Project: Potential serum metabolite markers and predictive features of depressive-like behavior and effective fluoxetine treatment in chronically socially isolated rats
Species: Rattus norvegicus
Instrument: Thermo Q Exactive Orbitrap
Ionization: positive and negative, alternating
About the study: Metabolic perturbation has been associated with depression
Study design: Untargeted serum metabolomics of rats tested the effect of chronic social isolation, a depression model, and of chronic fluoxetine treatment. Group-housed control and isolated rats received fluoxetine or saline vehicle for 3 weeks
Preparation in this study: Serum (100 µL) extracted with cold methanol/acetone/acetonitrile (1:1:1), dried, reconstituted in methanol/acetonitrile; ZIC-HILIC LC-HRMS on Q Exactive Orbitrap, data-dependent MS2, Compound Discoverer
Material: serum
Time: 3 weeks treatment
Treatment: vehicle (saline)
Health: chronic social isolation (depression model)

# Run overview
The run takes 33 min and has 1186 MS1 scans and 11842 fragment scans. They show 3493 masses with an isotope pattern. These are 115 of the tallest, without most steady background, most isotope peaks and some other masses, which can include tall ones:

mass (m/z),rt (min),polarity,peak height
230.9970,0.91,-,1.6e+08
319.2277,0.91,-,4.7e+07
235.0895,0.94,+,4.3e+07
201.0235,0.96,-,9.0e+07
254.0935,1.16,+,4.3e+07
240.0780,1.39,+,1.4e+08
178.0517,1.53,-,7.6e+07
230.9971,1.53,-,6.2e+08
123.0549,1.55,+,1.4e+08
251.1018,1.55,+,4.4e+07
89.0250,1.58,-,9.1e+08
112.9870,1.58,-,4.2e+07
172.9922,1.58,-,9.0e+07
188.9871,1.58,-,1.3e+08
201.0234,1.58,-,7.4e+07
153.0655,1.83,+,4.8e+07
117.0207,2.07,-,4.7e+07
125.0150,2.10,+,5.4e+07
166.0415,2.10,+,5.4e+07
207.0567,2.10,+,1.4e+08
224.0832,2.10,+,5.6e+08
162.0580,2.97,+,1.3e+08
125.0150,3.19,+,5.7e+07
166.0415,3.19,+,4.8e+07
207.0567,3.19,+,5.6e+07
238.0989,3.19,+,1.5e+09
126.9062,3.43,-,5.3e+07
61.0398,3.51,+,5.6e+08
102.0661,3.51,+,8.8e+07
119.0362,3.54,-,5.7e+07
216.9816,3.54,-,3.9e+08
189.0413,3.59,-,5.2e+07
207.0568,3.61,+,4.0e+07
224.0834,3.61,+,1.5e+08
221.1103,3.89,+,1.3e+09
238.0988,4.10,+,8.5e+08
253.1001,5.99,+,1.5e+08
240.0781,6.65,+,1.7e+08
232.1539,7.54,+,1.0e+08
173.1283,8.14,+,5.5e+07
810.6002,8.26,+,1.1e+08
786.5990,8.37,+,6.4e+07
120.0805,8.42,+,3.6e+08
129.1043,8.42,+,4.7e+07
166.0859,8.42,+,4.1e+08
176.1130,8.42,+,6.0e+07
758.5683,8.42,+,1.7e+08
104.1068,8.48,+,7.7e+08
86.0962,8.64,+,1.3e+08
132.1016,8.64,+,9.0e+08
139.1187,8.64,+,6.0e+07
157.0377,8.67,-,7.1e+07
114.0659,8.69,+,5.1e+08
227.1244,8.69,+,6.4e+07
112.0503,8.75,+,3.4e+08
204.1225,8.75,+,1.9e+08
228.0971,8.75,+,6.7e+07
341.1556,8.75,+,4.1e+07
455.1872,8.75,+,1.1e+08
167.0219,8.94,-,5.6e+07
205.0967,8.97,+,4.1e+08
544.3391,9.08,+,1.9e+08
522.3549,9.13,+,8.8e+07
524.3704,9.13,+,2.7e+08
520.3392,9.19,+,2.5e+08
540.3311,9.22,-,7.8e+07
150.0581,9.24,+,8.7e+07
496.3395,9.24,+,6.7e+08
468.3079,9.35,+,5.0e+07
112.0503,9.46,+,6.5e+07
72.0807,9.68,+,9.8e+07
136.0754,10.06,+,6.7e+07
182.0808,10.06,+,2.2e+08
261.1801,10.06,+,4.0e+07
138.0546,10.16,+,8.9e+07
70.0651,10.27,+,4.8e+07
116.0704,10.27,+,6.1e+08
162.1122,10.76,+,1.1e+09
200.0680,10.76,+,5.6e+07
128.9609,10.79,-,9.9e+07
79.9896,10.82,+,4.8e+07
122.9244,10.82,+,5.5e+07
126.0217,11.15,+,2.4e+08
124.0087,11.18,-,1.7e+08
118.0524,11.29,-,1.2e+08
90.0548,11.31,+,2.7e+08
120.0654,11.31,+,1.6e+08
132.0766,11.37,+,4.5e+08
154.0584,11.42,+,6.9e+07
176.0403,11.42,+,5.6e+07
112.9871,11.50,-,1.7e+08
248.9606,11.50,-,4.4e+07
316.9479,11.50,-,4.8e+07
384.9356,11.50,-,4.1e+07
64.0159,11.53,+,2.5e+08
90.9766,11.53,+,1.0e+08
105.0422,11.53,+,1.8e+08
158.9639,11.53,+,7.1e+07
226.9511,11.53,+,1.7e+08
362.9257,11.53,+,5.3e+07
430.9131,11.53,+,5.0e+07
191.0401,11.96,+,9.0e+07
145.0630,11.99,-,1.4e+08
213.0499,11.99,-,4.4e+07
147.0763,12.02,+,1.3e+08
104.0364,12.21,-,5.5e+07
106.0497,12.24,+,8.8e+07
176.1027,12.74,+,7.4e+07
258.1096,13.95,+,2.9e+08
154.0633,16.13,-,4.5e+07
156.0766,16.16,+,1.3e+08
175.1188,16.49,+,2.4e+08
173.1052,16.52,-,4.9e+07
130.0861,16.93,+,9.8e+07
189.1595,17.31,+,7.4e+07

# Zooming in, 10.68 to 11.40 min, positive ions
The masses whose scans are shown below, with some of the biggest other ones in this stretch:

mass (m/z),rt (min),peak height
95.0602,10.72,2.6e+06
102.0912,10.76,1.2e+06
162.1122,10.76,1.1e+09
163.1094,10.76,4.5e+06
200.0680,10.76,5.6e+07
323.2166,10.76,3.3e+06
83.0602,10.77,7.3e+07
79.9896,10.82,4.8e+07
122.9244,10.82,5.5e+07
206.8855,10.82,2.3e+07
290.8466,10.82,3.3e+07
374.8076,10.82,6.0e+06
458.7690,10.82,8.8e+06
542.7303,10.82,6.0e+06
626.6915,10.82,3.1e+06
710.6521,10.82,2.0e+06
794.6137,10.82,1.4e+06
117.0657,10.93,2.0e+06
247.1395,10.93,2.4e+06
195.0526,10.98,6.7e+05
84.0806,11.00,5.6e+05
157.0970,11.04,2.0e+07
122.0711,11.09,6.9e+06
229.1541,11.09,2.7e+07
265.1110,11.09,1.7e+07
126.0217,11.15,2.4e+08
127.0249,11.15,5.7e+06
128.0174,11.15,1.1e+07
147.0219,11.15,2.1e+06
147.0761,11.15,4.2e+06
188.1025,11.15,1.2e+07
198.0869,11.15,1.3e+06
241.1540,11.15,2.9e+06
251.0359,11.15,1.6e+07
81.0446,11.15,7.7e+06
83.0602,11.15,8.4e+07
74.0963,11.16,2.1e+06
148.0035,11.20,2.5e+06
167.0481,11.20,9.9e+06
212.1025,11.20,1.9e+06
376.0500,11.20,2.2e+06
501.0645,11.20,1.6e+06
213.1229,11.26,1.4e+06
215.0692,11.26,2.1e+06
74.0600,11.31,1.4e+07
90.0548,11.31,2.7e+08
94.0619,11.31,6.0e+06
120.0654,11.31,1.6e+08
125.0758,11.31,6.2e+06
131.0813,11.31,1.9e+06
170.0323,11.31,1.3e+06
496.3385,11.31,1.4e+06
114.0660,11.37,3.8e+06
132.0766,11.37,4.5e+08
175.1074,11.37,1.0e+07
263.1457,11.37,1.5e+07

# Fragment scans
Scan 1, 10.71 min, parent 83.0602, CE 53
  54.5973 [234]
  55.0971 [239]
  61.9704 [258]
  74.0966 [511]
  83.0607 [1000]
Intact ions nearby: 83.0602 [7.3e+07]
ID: The ion is C4H7N2+. A better scan would help confirm this. Much of the strong signal is not assigned to this ion.

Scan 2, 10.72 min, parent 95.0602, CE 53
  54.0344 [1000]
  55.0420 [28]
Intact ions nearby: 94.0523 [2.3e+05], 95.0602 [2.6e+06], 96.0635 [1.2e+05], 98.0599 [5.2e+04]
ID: The ion is C5H7N2+. Confidence 1.00.

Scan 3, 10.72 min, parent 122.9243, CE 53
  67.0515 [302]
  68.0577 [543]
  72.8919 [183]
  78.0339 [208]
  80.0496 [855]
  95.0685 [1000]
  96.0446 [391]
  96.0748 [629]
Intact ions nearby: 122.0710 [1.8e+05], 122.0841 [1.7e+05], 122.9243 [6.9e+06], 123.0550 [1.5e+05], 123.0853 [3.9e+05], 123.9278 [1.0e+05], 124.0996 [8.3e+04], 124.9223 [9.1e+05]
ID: No annotation.

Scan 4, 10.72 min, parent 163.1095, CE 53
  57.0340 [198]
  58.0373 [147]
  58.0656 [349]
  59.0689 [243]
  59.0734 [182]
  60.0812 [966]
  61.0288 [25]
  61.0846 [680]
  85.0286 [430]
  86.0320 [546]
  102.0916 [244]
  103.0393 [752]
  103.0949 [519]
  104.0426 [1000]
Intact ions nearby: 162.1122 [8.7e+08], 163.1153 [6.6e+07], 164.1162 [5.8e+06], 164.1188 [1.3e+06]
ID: No confident match or formula. The spectrum may be mixed.

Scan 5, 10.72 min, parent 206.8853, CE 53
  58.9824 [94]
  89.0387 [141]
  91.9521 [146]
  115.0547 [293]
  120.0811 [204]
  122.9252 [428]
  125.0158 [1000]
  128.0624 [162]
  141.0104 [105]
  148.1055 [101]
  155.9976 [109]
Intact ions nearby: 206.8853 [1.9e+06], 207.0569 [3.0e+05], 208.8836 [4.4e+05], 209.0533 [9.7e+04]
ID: Unknown.

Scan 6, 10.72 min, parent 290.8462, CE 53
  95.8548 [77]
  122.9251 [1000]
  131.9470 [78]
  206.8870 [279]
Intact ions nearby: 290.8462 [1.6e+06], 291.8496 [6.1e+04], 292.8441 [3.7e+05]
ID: Likely inorganic or metal-containing ion. Confidence 0.65.

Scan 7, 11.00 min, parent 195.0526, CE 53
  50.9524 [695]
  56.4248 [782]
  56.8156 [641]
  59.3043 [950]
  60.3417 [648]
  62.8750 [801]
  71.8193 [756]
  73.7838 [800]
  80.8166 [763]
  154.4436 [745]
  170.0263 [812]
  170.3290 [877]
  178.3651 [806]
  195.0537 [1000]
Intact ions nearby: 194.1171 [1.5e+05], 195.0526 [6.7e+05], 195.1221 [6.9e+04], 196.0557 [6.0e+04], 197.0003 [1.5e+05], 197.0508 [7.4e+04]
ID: The ion is C7H12KN2O2+. This ion alone may not settle the call. Much of the strong signal is not assigned to this ion.

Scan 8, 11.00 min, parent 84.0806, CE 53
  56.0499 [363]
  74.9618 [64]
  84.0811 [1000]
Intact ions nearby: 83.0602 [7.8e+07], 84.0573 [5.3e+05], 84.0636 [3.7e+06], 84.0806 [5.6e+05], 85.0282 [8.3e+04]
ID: The ion is C5H10N+. A better scan would help confirm this. Confidence 0.98. The spectrum may be mixed.

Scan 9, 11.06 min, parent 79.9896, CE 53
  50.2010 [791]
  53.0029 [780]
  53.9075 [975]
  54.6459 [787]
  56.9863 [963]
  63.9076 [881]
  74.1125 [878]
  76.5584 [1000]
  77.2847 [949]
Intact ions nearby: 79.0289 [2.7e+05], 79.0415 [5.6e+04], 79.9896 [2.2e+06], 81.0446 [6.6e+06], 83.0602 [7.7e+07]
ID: Likely inorganic or metal-containing ion. Confidence 0.65.

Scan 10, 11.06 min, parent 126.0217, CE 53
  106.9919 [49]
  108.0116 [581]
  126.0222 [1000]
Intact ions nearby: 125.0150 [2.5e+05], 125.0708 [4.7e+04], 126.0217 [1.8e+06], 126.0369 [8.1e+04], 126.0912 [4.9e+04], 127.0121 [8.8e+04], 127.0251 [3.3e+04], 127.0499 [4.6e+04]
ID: The ion is C2H8NO3S+. A better scan would help confirm this. Confidence 0.98.
Candidates for C2H7NO3S [M+H]+, with the chance of each:
0.17 Taurine, NCCS(=O)(=O)O
0.83 none of these

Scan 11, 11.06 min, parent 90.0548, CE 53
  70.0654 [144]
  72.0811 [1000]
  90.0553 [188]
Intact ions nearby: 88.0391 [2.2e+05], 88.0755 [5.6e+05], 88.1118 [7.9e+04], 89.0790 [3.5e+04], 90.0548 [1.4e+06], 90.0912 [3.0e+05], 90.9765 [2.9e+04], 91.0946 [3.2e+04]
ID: The ion is C3H8NO2+. Much of the strong signal is not assigned to this ion.

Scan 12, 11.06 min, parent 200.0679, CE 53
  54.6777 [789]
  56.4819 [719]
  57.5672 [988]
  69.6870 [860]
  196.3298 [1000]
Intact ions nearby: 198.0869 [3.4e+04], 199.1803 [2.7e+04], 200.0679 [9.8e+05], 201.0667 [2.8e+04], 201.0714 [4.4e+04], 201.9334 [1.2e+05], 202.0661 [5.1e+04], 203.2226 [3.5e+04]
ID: The ion is C7H15KNO3+. This ion alone may not settle the call. Much of the strong signal is not assigned to this ion.

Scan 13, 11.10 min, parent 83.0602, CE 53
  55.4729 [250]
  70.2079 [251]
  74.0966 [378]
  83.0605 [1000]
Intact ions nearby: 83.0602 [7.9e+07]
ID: The ion is C4H7N2+. A better scan would help confirm this.

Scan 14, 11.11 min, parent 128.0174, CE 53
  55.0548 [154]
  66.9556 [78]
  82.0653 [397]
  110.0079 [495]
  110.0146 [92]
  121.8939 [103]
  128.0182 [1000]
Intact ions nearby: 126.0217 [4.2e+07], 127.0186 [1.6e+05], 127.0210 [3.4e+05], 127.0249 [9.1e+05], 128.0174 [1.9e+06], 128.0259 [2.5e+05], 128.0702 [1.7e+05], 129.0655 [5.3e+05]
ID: Mass differences fit H2O to 110.0079.

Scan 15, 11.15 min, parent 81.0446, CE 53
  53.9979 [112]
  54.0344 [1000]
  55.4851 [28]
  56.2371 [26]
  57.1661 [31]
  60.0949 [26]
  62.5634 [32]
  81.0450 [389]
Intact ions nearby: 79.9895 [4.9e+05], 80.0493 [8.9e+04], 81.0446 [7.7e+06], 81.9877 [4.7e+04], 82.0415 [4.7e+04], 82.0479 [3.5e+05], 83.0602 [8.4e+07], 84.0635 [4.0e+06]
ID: Likely formula C4H4N2 ([M+H]+, ion C4H5N2+). Confidence 0.88.
Candidates for C4H4N2 [M+H]+, with the chance of each:
0.29 Pyrimidine, c1cncnc1
0.07 Pyridazine, c1ccnnc1
0.07 Pyrazine, c1cnccn1
0.57 none of these

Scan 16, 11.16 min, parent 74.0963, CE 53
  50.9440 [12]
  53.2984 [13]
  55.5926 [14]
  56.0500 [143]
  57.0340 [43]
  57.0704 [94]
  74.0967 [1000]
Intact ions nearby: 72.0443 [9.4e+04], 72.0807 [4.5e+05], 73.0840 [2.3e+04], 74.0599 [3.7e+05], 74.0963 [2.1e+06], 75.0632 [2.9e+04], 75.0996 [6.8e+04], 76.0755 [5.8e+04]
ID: The ion is C4H12N+.

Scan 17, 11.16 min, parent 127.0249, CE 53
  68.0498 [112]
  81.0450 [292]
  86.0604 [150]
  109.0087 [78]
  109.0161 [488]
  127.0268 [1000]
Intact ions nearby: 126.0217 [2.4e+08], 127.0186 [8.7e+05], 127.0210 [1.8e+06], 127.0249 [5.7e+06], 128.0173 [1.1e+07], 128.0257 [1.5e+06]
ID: Best ion formula, uncertain: C2H8NO3S+. What was isolated is the M+1 isotope of that ion.

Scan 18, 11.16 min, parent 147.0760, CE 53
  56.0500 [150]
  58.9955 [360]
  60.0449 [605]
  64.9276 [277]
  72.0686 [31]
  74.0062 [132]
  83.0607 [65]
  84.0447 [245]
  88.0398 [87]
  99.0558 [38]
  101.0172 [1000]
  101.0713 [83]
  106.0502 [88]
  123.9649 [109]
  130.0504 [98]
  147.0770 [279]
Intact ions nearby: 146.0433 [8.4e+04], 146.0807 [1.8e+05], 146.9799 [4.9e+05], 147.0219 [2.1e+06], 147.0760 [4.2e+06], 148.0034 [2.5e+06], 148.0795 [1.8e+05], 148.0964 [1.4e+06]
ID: Likely formula C5H10N2O3 ([M+H]+, ion C5H11N2O3+). Much of the strong signal is not assigned to this ion.

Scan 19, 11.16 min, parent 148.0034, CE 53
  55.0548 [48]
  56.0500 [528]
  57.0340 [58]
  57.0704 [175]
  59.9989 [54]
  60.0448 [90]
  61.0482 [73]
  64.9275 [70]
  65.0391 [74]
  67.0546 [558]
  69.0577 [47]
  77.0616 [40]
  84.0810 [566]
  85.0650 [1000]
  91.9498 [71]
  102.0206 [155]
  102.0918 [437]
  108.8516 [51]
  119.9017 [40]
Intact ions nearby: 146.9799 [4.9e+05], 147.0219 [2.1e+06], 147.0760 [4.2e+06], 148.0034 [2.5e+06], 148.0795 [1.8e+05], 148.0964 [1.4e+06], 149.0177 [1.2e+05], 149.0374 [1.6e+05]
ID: The ion is C2H7NNaO3S+. This ion alone may not settle the call. Much of the strong signal is not assigned to this ion.

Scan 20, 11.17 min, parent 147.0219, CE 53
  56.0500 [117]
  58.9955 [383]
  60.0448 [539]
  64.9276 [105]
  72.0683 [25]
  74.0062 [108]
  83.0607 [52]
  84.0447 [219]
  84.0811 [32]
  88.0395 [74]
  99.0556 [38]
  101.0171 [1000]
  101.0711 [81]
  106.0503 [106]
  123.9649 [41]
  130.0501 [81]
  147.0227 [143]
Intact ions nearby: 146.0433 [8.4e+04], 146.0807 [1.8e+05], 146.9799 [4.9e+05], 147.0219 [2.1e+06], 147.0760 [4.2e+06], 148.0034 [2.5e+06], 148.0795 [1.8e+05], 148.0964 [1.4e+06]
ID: Assigned ions: 101.0171 C3H5N2S+, 84.0447 C4H6NO+, 60.0448 C2H6NO+, 58.9955 C2H3S+. [M+H]+ of C4H6N2O2S; best candidate, uncertain: 2-Aminothiazoline-4-carboxylic acid, NC1=NC(C(=O)O)CS1. Confidence 0.70. The spectrum may be mixed.
Candidates for C4H6N2O2S [M+H]+, with the chance of each:
0.70 2-Aminothiazoline-4-carboxylic acid, NC1=NC(C(=O)O)CS1
0.05 5-methyl-2H-thiadiazole-5-carboxylic acid, CC1(C(=O)O)C=NNS1
0.25 none of these

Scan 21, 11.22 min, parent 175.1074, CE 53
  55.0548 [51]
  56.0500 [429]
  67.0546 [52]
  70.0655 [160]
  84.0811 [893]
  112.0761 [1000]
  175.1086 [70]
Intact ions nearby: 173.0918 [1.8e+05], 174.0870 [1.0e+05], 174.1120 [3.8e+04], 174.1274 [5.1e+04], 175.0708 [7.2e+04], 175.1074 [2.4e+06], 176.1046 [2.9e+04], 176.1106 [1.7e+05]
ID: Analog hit: N-Methyllysine | CNCCCCC(N)C(=O)O | [M+H]+ | delta +13.9793 | +O -H2. Likely C7H14N2O3, observed as [M+H]+. Suggests CH2 oxidized to a carbonyl. The formula is firmer than the structure.

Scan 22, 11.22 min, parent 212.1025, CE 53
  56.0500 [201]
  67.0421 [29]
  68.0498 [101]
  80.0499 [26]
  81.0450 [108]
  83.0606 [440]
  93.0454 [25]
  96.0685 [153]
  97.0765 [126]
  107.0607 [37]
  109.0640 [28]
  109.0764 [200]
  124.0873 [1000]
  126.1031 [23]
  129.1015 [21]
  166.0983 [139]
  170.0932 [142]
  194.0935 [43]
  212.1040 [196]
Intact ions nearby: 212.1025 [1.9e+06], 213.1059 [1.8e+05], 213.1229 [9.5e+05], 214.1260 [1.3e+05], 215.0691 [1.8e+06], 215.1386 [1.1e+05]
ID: Fragments: 124.0873 C6H10N3+, 109.0764 C6H9N2+, 83.0606 C4H7N2+, 56.0500 C3H6N+. [M+H]+ of C9H13N3O3; best candidate, uncertain: N-Acetyl-1-methyl-histidine, CC(=O)NC(Cc1cn(C)cn1)C(=O)O. Confidence 0.53. Likely class: Carboxylic acids and derivatives.
Candidates for C9H13N3O3 [M+H]+, with the chance of each:
0.53 N-Acetyl-1-methyl-histidine, CC(=O)NC(Cc1cn(C)cn1)C(=O)O
0.05 N-Acetyl-3-methylhistidine, CC(=O)NC(Cc1cncn1C)C(=O)O
0.42 none of these

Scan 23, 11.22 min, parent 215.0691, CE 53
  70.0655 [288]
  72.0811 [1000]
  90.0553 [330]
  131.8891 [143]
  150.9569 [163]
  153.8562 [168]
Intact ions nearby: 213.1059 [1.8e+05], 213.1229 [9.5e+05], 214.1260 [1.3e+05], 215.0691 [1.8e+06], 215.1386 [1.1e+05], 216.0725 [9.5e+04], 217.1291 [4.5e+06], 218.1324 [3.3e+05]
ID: Tentative formulas, best first: C5H15N2O5S+, score 0.74. The first would be C5H14N2O5S as [M+H]+. Assuming C5H15N2O5S+: peaks explained: 90.0553 C3H8NO2+, 72.0811 C4H10N+, 70.0655 C4H8N+.

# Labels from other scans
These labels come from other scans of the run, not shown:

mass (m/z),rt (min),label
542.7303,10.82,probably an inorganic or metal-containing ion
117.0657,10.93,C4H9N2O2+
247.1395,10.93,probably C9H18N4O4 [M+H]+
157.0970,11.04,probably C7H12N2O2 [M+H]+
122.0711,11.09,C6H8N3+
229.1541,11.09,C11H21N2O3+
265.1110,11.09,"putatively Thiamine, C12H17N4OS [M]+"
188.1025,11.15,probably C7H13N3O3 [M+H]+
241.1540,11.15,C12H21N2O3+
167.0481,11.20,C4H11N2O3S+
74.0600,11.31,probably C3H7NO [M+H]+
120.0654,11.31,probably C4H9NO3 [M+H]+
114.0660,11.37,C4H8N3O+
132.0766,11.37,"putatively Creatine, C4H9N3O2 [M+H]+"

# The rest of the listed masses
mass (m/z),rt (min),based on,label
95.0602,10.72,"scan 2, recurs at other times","C5H7N2+ (perhaps background, or a peak's tail)"
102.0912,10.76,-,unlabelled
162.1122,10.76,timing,probably [M+H]+ of the molecule that gives 200.0680 (C7H15NO3)
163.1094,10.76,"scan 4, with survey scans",probably an isotope peak of 162.1122
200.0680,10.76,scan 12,"probably C7H15KNO3+ (the spectrum may be mixed), which with 162.1122 and 323.2166 fits [M+K]+ of C7H15NO3"
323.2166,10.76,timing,probably [2M+H]+ of the molecule that gives 200.0680 (C7H15NO3)
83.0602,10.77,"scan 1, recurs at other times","probably C4H7N2+ (the spectrum may be mixed) (perhaps background, or a peak's tail)"
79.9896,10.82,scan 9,probably an inorganic or metal-containing ion
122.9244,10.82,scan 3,unlabelled
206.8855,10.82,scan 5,unlabelled
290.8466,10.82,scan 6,probably an inorganic or metal-containing ion
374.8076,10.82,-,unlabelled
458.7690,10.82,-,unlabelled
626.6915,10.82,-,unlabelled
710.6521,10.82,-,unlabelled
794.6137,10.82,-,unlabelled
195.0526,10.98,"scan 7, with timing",probably [M+K]+ of the molecule that gives 157.0970 (C7H12N2O2)
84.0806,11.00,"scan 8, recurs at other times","probably C5H10N+ (the spectrum may be mixed) (perhaps background, or a peak's tail)"
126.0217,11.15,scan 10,probably C2H8NO3S+
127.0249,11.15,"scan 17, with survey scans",probably an isotope peak of 126.0217
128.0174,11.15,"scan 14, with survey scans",probably an isotope peak of 126.0217
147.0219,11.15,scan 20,"tentatively 2-Aminothiazoline-4-carboxylic acid, C4H6N2O2S [M+H]+ (the spectrum may be mixed)"
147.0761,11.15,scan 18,probably C5H10N2O3 [M+H]+ (the spectrum may be mixed)
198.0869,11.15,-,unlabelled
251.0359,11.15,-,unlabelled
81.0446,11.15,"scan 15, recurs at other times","probably C4H4N2 [M+H]+ (perhaps background, or a peak's tail)"
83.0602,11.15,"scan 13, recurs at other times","probably C4H7N2+ (perhaps background, or a peak's tail)"
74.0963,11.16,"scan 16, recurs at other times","probably C4H12N+ (perhaps background, or a peak's tail)"
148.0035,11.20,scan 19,probably C2H7NNaO3S+ (the spectrum may be mixed)
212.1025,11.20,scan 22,"tentatively N-Acetyl-1-methyl-histidine, C9H13N3O3 [M+H]+"
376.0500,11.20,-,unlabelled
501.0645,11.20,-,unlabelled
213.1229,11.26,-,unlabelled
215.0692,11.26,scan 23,unlabelled
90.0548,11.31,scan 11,probably C3H8NO2+ (the spectrum may be mixed)
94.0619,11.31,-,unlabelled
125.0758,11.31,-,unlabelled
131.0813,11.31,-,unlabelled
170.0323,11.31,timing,probably [M+K]+ of the molecule that gives 132.0766 (putatively Creatine)
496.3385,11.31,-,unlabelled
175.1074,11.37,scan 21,probably C7H14N2O3 [M+H]+
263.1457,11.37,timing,probably [2M+H]+ of the molecule that gives 132.0766 (putatively Creatine)

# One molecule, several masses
- At 10.76 min, 3 masses probably come from one molecule, C7H15NO3: 200.0680 [M+K]+, 162.1122 [M+H]+ and 323.2166 [2M+H]+.
- At 11.04 min, 2 masses probably come from one molecule, C7H12N2O2: 157.0970 [M+H]+ and 195.0526 [M+K]+.
- At 11.37 min, 3 masses probably come from one molecule, putatively Creatine (C4H9N3O2): 132.0766 [M+H]+, 170.0323 [M+K]+ and 263.1457 [2M+H]+.